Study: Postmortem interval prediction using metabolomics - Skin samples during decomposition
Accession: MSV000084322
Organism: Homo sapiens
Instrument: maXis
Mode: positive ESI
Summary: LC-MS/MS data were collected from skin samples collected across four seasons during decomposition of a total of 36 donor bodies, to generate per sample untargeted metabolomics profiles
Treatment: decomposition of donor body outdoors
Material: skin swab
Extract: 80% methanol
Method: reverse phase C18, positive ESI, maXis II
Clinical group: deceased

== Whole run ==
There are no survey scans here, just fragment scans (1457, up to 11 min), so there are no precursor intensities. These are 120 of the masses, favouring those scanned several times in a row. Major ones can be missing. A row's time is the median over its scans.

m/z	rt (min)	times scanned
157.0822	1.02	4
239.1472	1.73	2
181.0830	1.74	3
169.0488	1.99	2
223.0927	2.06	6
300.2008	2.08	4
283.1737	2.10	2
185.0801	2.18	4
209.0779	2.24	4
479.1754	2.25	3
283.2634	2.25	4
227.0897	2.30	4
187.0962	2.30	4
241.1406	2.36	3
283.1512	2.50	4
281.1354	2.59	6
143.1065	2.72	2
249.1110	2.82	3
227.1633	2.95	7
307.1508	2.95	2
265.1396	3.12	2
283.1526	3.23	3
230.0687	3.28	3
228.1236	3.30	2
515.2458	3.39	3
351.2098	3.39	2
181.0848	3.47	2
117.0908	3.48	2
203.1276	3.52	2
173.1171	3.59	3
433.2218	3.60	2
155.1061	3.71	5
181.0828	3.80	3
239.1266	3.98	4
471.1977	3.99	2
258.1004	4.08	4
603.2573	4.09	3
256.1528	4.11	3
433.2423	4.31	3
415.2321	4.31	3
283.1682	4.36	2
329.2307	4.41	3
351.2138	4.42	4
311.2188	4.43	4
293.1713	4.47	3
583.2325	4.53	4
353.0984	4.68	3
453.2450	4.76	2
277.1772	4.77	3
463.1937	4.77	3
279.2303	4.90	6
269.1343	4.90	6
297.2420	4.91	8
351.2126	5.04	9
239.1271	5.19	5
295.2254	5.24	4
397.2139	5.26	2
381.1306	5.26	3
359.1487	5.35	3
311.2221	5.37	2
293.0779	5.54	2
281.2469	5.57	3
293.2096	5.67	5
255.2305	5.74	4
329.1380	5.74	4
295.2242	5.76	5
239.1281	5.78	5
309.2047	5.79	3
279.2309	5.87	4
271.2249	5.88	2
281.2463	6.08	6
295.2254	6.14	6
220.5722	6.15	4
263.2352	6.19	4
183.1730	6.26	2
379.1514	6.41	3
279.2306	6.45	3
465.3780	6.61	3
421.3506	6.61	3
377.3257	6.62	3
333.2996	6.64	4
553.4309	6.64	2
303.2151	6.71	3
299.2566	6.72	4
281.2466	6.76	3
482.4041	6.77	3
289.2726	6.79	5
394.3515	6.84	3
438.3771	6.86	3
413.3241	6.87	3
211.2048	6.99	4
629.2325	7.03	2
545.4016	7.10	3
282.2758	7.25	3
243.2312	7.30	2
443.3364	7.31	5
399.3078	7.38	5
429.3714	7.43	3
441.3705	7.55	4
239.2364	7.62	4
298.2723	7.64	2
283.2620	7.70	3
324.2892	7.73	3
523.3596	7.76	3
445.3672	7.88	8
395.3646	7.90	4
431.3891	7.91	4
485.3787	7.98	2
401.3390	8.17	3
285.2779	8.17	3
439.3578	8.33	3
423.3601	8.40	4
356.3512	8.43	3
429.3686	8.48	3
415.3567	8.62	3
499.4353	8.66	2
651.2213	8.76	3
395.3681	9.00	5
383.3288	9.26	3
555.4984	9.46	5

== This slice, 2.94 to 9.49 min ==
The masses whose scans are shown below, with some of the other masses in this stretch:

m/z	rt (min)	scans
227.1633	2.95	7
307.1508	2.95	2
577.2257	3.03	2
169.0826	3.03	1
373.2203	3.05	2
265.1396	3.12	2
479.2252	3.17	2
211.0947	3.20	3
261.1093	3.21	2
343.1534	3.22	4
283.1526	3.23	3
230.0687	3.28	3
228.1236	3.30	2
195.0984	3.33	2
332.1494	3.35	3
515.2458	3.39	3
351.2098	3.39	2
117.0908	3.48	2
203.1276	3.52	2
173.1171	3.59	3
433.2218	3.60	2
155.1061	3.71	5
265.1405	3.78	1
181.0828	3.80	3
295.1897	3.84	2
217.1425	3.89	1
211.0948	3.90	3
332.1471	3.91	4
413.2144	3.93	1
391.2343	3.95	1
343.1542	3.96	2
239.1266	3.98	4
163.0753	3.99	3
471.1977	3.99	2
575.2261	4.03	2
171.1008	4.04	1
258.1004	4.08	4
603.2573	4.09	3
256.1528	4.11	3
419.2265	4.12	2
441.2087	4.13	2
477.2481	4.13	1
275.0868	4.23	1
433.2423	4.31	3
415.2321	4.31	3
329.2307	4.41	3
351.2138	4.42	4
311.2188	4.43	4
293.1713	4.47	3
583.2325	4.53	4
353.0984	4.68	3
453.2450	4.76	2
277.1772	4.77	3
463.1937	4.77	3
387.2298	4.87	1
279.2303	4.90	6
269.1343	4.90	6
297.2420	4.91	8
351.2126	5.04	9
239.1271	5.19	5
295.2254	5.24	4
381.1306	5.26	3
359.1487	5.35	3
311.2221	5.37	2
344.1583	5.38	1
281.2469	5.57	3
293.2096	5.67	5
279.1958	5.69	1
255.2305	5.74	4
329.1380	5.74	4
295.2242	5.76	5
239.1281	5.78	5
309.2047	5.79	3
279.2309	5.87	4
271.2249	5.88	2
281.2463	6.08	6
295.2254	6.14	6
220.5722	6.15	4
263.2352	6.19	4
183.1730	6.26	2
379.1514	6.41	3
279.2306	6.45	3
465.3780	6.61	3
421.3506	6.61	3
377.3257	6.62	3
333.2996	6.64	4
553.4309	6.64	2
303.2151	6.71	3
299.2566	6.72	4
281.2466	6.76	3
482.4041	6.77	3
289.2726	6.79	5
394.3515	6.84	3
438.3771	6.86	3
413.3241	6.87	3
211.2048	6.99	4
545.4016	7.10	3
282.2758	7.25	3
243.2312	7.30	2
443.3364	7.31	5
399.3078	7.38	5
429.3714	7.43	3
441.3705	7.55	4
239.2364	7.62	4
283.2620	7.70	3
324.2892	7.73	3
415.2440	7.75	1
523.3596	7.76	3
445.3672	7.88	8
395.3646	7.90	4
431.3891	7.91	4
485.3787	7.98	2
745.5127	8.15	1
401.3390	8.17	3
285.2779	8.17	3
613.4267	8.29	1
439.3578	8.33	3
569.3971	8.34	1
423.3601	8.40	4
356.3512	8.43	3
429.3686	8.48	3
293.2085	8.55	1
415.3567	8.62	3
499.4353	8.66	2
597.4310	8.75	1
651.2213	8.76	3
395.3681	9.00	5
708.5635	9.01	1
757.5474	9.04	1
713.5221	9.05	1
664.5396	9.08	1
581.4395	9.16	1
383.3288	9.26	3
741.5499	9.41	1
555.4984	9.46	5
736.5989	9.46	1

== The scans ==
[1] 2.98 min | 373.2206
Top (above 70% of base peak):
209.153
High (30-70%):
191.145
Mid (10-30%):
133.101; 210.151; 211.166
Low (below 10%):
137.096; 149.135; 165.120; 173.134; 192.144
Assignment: Ion formula probably C19H33O7+.
Assigned peaks:
  209.153: C13H21O2+
  191.145: C13H19O+
  173.134: C13H17+
  137.096: C9H13O+
  133.101: C10H13+

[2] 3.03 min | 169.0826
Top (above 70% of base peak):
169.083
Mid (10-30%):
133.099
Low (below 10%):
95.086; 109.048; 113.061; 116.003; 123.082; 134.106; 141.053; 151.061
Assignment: Ion formula probably C7H14NaO3+. A better scan would help confirm this.

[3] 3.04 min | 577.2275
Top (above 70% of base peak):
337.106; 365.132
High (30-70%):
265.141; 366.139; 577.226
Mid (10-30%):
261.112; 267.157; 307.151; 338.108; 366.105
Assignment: Ion formula probably C27H38NaO12+. This ion alone may not settle the call.
Assigned peaks:
  577.226: C27H38NaO12+ precursor
  365.132: C20H22NaO5+
  337.106: C18H18NaO5+

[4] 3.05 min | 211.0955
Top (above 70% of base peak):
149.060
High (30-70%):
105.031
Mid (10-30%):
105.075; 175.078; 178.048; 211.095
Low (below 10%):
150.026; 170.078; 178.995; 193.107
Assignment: Ion formula probably C11H15O4+.
Ranked candidates for C11H14O4 [M+H]+:
  2-(2-Hydroxyethoxy)ethyl benzoate, O=C(OCCOCCO)c1ccccc1 (0.36)
  other (0.64)
Assigned peaks:
  211.095: C11H15O4+ precursor
  149.060: C9H9O2+ (loss of C2H6O2)

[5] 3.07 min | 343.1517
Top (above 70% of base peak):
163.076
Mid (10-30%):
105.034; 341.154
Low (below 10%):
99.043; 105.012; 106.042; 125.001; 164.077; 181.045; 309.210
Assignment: [M+H]+ of C20H22O5; best candidate, uncertain: Di(propylene glycol) dibenzoate, CC(COCC(C)OC(=O)c1ccccc1)OC(=O)c1ccccc1. A better scan would help confirm this.
Ranked candidates for C20H22O5 [M+H]+:
  Di(propylene glycol) dibenzoate, CC(COCC(C)OC(=O)c1ccccc1)OC(=O)c1ccccc1 (0.50)
  2-(2-benzoyloxypropoxy)propyl benzoate, CC(COC(=O)c1ccccc1)OCC(C)OC(=O)c1ccccc1 (0.07)
  3-(3-benzoyloxypropoxy)propyl benzoate, O=C(OCCCOCCCOC(=O)c1ccccc1)c1ccccc1 (0.05)
  other (0.38)
Assigned peaks:
  163.076: C10H11O2+
  105.034: C7H5O+

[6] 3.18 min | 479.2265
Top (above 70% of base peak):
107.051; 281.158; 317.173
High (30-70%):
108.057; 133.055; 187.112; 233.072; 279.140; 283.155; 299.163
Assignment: Likely formula C25H34O9 ([M+H]+, ion C25H35O9+). A better scan would help confirm this.
Ranked candidates for C25H34O9 [M+H]+:
  OCC1OC(OC(CCc2ccc(O)cc2)CC(O)CCc2ccc(O)cc2)C(O)C(O)C1O (0.24)
  OCC1OC(OC(CCc2ccc(O)cc2)C(O)CCCc2ccc(O)cc2)C(O)C(O)C1O (0.06)
  other (0.70)
Assigned peaks:
  317.173: C19H25O4+
  299.163: C19H23O3+
  283.155: C15H23O5+
  281.158: C12H25O7+
  187.112: C13H15O+

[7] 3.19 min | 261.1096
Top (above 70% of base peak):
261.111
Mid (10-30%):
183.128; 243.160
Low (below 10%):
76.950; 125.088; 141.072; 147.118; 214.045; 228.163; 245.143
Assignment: Ion formula probably C13H18NaO4+. This ion alone may not settle the call.

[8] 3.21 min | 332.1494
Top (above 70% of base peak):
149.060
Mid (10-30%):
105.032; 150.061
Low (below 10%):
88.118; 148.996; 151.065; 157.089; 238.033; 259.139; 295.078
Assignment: Ion formula probably C18H22NO5+.
Assigned peaks:
  149.060: C9H9O2+
  105.032: C7H5O+

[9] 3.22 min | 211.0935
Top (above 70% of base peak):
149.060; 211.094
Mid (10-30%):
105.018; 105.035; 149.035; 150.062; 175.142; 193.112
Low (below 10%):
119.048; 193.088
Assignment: Candidate ion formulas, none certain: C11H15O4+ 0.11.

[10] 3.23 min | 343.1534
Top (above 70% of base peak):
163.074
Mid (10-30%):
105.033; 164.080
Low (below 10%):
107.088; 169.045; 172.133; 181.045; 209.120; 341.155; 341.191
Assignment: [M+H]+ of C20H22O5; a weak lead is Di(propylene glycol) dibenzoate, CC(COCC(C)OC(=O)c1ccccc1)OC(=O)c1ccccc1 or something close to it. A better scan would help confirm this.
Ranked candidates for C20H22O5 [M+H]+:
  Di(propylene glycol) dibenzoate, CC(COCC(C)OC(=O)c1ccccc1)OC(=O)c1ccccc1 (0.39)
  2-(2-benzoyloxypropoxy)propyl benzoate, CC(COC(=O)c1ccccc1)OCC(C)OC(=O)c1ccccc1 (0.08)
  3-(3-benzoyloxypropoxy)propyl benzoate, O=C(OCCCOCCCOC(=O)c1ccccc1)c1ccccc1 (0.08)
  other (0.45)
Assigned peaks:
  163.074: C10H11O2+
  105.033: C7H5O+

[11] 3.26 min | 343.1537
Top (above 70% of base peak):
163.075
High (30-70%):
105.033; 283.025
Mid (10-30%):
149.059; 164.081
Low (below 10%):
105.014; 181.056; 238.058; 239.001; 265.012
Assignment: [M+H]+ of C20H22O5; probably Di(propylene glycol) dibenzoate, CC(COCC(C)OC(=O)c1ccccc1)OC(=O)c1ccccc1 or a near isomer.
Ranked candidates for C20H22O5 [M+H]+:
  Di(propylene glycol) dibenzoate, CC(COCC(C)OC(=O)c1ccccc1)OC(=O)c1ccccc1 (0.43)
  3-(3-benzoyloxypropoxy)propyl benzoate, O=C(OCCCOCCCOC(=O)c1ccccc1)c1ccccc1 (0.08)
  2-(2-benzoyloxypropoxy)propyl benzoate, CC(COC(=O)c1ccccc1)OCC(C)OC(=O)c1ccccc1 (0.07)
  other (0.42)
Assigned peaks:
  163.075: C10H11O2+
  149.059: C9H9O2+
  105.033: C7H5O+

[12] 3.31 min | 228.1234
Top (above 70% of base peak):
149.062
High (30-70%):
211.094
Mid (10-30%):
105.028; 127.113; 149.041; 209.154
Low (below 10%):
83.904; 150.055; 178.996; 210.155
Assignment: The ion is C11H18NO4+. A better scan would help confirm this. Much of the strong signal is not assigned to this ion.

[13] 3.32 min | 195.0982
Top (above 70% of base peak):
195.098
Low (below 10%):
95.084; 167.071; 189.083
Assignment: The ion is C9H16NaO3+. This ion alone may not settle the call.

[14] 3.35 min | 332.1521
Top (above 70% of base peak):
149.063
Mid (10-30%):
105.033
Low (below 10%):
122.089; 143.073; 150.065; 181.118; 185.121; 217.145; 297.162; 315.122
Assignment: The ion is C18H22NO5+. A better scan would help confirm this. Much of the strong signal is not assigned to this ion.

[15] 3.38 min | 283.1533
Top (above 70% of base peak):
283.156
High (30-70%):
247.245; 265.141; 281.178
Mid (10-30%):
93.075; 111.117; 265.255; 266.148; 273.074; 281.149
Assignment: Ion formula probably C15H23O5+. Much of the strong signal is not assigned to this ion.

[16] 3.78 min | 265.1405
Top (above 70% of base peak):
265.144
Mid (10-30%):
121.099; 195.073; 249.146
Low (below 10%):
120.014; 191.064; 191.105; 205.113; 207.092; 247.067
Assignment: Ion formula probably C15H21O4+. A better scan would help confirm this.

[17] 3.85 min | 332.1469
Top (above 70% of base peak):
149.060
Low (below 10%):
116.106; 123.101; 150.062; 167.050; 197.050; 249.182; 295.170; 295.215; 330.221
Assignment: Ion formula probably C18H22NO5+.
Assigned peaks:
  149.060: C9H9O2+
  116.106: C6H14NO+

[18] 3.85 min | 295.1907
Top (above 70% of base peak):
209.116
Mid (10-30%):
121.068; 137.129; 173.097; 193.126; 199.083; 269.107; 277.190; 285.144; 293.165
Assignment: Ion formula probably C17H27O4+. A better scan would help confirm this.

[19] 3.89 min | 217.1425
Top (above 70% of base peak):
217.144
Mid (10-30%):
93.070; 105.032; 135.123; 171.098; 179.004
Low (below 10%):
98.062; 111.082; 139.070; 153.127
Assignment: Ion formula probably C11H21O4+. A better scan would help confirm this.

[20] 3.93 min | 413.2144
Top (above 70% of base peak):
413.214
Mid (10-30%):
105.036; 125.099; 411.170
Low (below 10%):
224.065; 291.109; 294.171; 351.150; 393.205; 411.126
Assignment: The ion is C19H34NaO8+. This ion alone may not settle the call.

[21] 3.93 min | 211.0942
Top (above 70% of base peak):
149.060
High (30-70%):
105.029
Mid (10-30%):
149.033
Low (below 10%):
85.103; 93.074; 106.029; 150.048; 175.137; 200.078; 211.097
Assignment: [M+H]+ of C11H14O4; best candidate, uncertain: 2-(2-Hydroxyethoxy)ethyl benzoate, O=C(OCCOCCO)c1ccccc1.
Ranked candidates for C11H14O4 [M+H]+:
  2-(2-Hydroxyethoxy)ethyl benzoate, O=C(OCCOCCO)c1ccccc1 (0.66)
  other (0.34)
Assigned peaks:
  211.097: C11H15O4+ precursor
  149.060: C9H9O2+ (loss of C2H6O2)

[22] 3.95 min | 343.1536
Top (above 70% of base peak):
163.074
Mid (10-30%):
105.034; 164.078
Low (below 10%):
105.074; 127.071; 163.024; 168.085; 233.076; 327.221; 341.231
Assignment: [M+H]+ of C20H22O5; best candidate, uncertain: Di(propylene glycol) dibenzoate, CC(COCC(C)OC(=O)c1ccccc1)OC(=O)c1ccccc1. A better scan would help confirm this.
Ranked candidates for C20H22O5 [M+H]+:
  Di(propylene glycol) dibenzoate, CC(COCC(C)OC(=O)c1ccccc1)OC(=O)c1ccccc1 (0.51)
  3-(3-benzoyloxypropoxy)propyl benzoate, O=C(OCCCOCCCOC(=O)c1ccccc1)c1ccccc1 (0.07)
  2-(2-benzoyloxypropoxy)propyl benzoate, CC(COC(=O)c1ccccc1)OCC(C)OC(=O)c1ccccc1 (0.06)
  other (0.36)
Assigned peaks:
  163.074: C10H11O2+
  105.034: C7H5O+

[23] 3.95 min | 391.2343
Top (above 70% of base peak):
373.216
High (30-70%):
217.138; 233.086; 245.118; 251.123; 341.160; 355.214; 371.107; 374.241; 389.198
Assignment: Ion formula probably C19H35O8+. A better scan would help confirm this. Much of the strong signal is not assigned to this ion.

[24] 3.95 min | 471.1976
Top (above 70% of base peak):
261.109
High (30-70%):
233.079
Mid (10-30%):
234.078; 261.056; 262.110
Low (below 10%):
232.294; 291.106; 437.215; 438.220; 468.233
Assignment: Likely formula C24H32O8 ([M+Na]+, ion C24H32NaO8+).
Assigned peaks:
  261.056: C8H14NaO8+

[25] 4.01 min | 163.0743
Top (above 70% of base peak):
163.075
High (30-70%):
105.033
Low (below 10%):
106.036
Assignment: Likely formula C10H10O2 ([M+H]+, ion C10H11O2+).
Ranked candidates for C10H10O2 [M+H]+:
  Allyl benzoate, C=CCOC(=O)c1ccccc1 (0.35)
  Benzoylacetone, CC(=O)CC(=O)c1ccccc1 (0.09)
  1-(7-methoxycyclohepta-1,3,4,6-tetraen-1-yl)ethanone, COC1=CC=C=CC=C1C(C)=O (0.04)
  other (0.52)
Assigned peaks:
  163.075: C10H11O2+ precursor
  105.033: C7H5O+ (loss of C3H6O)

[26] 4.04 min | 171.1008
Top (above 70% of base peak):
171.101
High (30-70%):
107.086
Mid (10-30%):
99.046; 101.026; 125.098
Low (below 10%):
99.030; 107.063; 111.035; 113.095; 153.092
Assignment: Likely formula C9H14O3 ([M+H]+, ion C9H15O3+).
Ranked candidates for C9H14O3 [M+H]+:
  5-methyl-3-(2-oxobutyl)-dihydrofuran-2-one, CCC(=O)CC1CC(C)OC1=O (0.10)
  2-hydroxy-1,5-dimethyl-8-oxabicyclo[3.2.1]octan-6-one, CC12CCC(O)C(C)(CC1=O)O2 (0.06)
  other (0.84)
Assigned peaks:
  171.101: C9H15O3+ precursor
  153.092: C9H13O2+ (loss of H2O)
  125.098: C8H13O+ (loss of CH2O2)
  113.095: C7H13O+ (loss of C2H2O2)
  107.086: C8H11+ (loss of CH2O2 + H2O)

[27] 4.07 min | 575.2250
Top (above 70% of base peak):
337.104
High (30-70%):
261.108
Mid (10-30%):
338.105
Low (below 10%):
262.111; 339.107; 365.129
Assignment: Ion formula probably C31H36NaO9+.
Assigned peaks:
  261.108: C13H18NaO4+

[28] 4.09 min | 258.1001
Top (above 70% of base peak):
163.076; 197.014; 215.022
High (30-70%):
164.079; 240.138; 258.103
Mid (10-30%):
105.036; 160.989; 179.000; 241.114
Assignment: Probably not a sample metabolite as such: calcium adduct ion, CaC10H20NO4+.

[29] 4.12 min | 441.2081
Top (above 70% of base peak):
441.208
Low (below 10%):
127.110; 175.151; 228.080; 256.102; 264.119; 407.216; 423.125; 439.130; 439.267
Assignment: The ion is C20H34NaO9+. This ion alone may not settle the call.

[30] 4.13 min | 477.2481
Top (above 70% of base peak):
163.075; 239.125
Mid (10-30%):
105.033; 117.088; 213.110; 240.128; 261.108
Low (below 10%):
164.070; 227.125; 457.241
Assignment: Likely formula C13H18O4 ([2M+H]+, ion C26H37O8+). This ion alone may not settle the call.
Assigned peaks:
  213.110: C11H17O4+
  163.075: C10H11O2+
  105.033: C7H5O+

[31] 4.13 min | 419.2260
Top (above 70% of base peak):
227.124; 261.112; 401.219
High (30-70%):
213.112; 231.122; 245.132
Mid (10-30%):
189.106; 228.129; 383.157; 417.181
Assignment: Ion formula probably C20H35O9+. A better scan would help confirm this. Much of the strong signal is not assigned to this ion.

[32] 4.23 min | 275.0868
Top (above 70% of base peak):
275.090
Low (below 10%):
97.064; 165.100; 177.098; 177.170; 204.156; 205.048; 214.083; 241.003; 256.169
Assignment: The ion is C13H16NaO5+. This ion alone may not settle the call.

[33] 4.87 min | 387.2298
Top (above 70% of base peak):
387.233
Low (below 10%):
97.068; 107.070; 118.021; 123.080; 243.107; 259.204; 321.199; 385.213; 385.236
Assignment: Ion formula probably C18H36NaO7+. This ion alone may not settle the call.

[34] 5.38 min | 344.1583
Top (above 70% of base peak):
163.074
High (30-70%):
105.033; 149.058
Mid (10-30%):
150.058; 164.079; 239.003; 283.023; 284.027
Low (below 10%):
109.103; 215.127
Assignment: Candidate ion formulas, none certain: C18H22N3O4+ 0.28.

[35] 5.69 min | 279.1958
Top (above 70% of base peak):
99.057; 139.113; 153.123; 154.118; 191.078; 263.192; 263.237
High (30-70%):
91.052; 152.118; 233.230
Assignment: Not annotated.

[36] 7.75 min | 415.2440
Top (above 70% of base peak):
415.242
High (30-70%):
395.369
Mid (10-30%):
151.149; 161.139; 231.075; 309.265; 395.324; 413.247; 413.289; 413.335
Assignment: By mass alone: 161.139 C6H17N4O+, 151.149 C11H19+.

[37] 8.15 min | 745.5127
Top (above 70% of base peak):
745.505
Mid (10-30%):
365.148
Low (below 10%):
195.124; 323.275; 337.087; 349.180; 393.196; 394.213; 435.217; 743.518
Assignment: Ion formula probably C38H74NaO12+. This ion alone may not settle the call.

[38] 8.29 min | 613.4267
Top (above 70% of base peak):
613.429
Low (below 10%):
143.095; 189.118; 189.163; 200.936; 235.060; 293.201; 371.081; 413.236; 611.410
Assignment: Ion formula probably C32H62NaO9+. This ion alone may not settle the call.

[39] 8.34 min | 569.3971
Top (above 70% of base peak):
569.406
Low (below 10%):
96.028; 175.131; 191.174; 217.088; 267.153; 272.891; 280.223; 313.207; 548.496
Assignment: Ion formula probably C30H58NaO8+. This ion alone may not settle the call.

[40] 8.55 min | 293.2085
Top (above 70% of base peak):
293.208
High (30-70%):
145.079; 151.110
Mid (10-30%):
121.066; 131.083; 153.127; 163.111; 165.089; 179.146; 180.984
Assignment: Ion formula probably C18H29O3+. A better scan would help confirm this.

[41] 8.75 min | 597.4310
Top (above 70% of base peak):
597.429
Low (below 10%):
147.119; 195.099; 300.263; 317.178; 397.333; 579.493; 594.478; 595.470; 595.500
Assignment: Ion formula probably C32H62NaO8+. This ion alone may not settle the call.

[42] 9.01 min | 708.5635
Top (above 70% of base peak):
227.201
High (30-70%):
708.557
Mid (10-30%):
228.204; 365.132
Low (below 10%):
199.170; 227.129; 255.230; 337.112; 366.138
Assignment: Likely formula C38H74O10 ([M+NH4]+, ion C38H78NO10+).
Ranked candidates for C38H74O10 [M+NH4]+:
  CCCCCCCCCCCC(=O)OCCOCCOCCOCCOCCOCCOCCOC(=O)CCCCCCCCCCC (0.49)
  other (0.51)
Assigned peaks:
  708.557: C38H78NO10+ precursor
  255.230: C16H31O2+
  227.201: C14H27O2+
  199.170: C12H23O2+

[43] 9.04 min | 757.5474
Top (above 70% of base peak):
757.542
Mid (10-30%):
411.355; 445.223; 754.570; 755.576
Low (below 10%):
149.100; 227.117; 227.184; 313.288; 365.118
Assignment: Ion formula probably C40H78NaO11+. This ion alone may not settle the call.

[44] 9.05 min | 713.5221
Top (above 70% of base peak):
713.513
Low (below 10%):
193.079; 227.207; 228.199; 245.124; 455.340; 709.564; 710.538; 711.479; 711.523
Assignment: Elutes with scan 42, and the two masses fit one molecule, C38H74O10, as [M+NH4]+ there and [M+Na]+ here. That would make the ion C38H74NaO10+.

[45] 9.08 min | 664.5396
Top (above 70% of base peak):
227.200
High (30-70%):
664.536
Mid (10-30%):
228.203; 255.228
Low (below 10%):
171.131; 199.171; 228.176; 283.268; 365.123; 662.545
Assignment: [M+NH4]+ of C36H70O9; a weak lead is CCCCCCCCCCCCCCCC(=O)OCCOCCOCCOCCOCCOCCOC(=O)CCCCCCC or something close to it. A better scan would help confirm this.
Ranked candidates for C36H70O9 [M+NH4]+:
  CCCCCCCCCCCCCCCC(=O)OCCOCCOCCOCCOCCOCCOC(=O)CCCCCCC (0.24)
  CCCCCCCCCCCC(=O)OCCOCCOCCOCCOCCOCCOC(=O)CCCCCCCCCCC (0.23)
  CCCCCCCCCCCCCC(=O)OCCOCCOCCOCCOCCOCCOC(=O)CCCCCCCCC (in silico) (0.04)
  other (0.49)
Assigned peaks:
  664.536: C36H74NO9+ precursor
  228.176: C16H22N+
  227.200: C14H27O2+
  199.171: C12H23O2+

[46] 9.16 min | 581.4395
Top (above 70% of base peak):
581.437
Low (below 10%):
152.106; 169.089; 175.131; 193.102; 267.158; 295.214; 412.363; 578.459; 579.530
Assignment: Ion formula probably C32H62NaO7+. This ion alone may not settle the call.

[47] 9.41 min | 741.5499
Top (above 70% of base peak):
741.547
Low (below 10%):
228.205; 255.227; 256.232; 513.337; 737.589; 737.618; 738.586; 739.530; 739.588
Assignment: Ion formula probably C40H78NaO10+. This ion alone may not settle the call.

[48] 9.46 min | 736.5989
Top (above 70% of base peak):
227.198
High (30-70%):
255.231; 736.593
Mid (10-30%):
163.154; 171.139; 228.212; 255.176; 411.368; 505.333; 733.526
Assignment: Ion formula probably C40H82NO10+. A better scan would help confirm this.

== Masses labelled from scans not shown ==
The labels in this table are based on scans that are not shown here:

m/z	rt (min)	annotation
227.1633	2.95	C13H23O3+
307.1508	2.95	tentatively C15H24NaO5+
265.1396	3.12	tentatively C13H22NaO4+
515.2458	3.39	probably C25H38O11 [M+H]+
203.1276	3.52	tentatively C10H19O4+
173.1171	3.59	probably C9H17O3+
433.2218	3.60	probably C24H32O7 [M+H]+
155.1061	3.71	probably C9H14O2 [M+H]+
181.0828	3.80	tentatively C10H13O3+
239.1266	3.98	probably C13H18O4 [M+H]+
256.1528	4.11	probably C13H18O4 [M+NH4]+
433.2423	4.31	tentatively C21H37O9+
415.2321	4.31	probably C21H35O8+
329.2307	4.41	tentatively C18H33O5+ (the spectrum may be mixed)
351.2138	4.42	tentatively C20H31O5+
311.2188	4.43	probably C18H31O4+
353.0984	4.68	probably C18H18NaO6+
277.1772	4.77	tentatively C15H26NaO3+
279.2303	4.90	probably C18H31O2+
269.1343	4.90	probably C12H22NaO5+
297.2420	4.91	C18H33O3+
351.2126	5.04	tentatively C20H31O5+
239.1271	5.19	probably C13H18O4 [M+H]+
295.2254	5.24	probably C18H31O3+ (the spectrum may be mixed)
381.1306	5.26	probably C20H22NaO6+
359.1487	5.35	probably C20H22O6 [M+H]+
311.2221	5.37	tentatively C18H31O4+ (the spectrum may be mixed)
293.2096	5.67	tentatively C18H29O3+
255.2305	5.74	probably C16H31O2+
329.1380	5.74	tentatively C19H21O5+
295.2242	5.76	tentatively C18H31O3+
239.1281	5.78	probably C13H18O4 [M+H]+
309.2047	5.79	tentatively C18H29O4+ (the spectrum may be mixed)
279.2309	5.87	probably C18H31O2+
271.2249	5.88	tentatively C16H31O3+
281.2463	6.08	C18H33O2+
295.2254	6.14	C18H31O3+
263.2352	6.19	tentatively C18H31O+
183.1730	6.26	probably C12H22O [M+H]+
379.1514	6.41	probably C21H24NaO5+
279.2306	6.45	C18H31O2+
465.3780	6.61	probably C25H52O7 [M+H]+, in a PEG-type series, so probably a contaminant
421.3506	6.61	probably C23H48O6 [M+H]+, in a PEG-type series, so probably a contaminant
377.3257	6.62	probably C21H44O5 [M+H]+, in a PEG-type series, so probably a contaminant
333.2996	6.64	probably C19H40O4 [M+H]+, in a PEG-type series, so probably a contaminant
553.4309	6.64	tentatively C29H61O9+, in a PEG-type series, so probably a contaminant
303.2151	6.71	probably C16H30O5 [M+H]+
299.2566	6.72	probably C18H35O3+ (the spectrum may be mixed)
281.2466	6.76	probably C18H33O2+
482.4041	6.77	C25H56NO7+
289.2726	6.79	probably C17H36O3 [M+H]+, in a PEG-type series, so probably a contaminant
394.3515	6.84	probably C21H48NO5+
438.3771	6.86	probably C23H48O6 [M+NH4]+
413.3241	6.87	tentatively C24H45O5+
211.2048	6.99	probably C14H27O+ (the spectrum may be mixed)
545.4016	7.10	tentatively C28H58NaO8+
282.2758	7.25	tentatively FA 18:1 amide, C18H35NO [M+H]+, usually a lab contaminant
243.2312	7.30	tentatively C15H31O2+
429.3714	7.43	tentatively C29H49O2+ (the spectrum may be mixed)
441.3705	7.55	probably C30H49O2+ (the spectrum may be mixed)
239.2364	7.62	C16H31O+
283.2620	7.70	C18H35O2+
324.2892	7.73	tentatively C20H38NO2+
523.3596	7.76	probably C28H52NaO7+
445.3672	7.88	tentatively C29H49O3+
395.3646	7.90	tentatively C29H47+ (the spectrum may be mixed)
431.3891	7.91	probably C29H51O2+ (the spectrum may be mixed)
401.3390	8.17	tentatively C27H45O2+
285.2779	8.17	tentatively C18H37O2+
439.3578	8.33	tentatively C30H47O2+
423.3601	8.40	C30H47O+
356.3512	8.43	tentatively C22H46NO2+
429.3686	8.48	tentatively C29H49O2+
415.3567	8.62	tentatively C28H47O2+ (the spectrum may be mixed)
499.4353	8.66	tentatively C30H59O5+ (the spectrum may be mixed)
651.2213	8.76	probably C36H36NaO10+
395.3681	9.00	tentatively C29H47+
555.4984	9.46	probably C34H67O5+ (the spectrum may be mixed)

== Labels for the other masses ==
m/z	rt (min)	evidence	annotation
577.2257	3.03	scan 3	tentatively C27H38NaO12+
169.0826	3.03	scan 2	tentatively C7H14NaO3+
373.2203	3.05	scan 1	tentatively C19H33O7+
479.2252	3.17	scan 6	probably C25H34O9 [M+H]+
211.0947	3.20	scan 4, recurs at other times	tentatively C11H15O4+ (perhaps background, or a peak's tail)
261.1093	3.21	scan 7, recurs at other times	tentatively C13H18NaO4+ (perhaps background, or a peak's tail)
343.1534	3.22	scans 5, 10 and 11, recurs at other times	likely Di(propylene glycol) dibenzoate or an isomer, C20H22O5 [M+H]+, usually a lab contaminant (perhaps background, or a peak's tail)
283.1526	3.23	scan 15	tentatively C15H23O5+ (the spectrum may be mixed)
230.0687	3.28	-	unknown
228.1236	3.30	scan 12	probably C11H18NO4+ (the spectrum may be mixed)
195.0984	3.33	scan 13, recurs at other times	probably C9H16NaO3+ (perhaps background, or a peak's tail)
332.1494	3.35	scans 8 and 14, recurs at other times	tentatively C18H22NO5+ (perhaps background, or a peak's tail)
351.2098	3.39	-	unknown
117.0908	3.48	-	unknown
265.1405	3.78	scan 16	tentatively C15H21O4+
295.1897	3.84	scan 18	tentatively C17H27O4+
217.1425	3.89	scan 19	tentatively C11H21O4+
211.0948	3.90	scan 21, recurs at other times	tentatively 2-(2-Hydroxyethoxy)ethyl benzoate, C11H14O4 [M+H]+, usually a lab contaminant (perhaps background, or a peak's tail)
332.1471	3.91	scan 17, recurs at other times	tentatively C18H22NO5+ (perhaps background, or a peak's tail)
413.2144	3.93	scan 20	probably C19H34NaO8+
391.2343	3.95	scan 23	tentatively C19H35O8+ (the spectrum may be mixed)
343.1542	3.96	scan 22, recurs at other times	tentatively Di(propylene glycol) dibenzoate, C20H22O5 [M+H]+, usually a lab contaminant (perhaps background, or a peak's tail)
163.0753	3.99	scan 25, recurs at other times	probably C10H10O2 [M+H]+ (perhaps background, or a peak's tail)
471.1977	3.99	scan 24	probably C24H32O8 [M+Na]+
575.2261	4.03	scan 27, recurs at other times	tentatively C31H36NaO9+ (perhaps background, or a peak's tail)
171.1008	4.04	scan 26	probably C9H14O3 [M+H]+
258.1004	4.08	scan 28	probably a calcium adduct ion
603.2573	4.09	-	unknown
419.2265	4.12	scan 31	tentatively C20H35O9+ (the spectrum may be mixed)
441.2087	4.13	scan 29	probably C20H34NaO9+
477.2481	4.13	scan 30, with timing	probably [2M+H]+ of the molecule that gives 256.1528 (C13H18O4)
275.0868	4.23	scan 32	probably C13H16NaO5+
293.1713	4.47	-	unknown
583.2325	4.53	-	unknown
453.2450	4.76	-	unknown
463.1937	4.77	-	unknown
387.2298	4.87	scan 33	tentatively C18H36NaO7+
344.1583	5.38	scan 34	unknown
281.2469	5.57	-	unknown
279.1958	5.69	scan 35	unknown
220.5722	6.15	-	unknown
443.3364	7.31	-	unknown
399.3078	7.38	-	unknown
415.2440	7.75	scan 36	unknown
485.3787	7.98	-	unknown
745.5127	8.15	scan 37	tentatively C38H74NaO12+
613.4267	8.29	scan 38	tentatively C32H62NaO9+
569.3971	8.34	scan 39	tentatively C30H58NaO8+
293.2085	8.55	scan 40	tentatively C18H29O3+
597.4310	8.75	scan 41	tentatively C32H62NaO8+
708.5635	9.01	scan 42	probably C38H74O10 [M+NH4]+
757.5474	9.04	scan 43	tentatively C40H78NaO11+
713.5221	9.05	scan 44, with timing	probably [M+Na]+ of the molecule that gives 708.5635 (C38H74O10)
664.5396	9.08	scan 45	tentatively CCCCCCCCCCCCCCCC(=O)OCCOCCOCCOCCOCCOCCOC(=O)CCCCCCC or an isomer, C36H70O9 [M+NH4]+, usually a lab contaminant
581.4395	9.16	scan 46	tentatively C32H62NaO7+
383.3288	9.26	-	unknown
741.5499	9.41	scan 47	tentatively C40H78NaO10+
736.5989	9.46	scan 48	tentatively C40H82NO10+

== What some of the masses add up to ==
- At 4.11 min, 2 masses probably come from one molecule, C13H18O4: 256.1528 [M+NH4]+ and 477.2481 [2M+H]+.
- At 9.01 min, 2 masses probably come from one molecule, C38H74O10: 708.5635 [M+NH4]+ and 713.5221 [M+Na]+.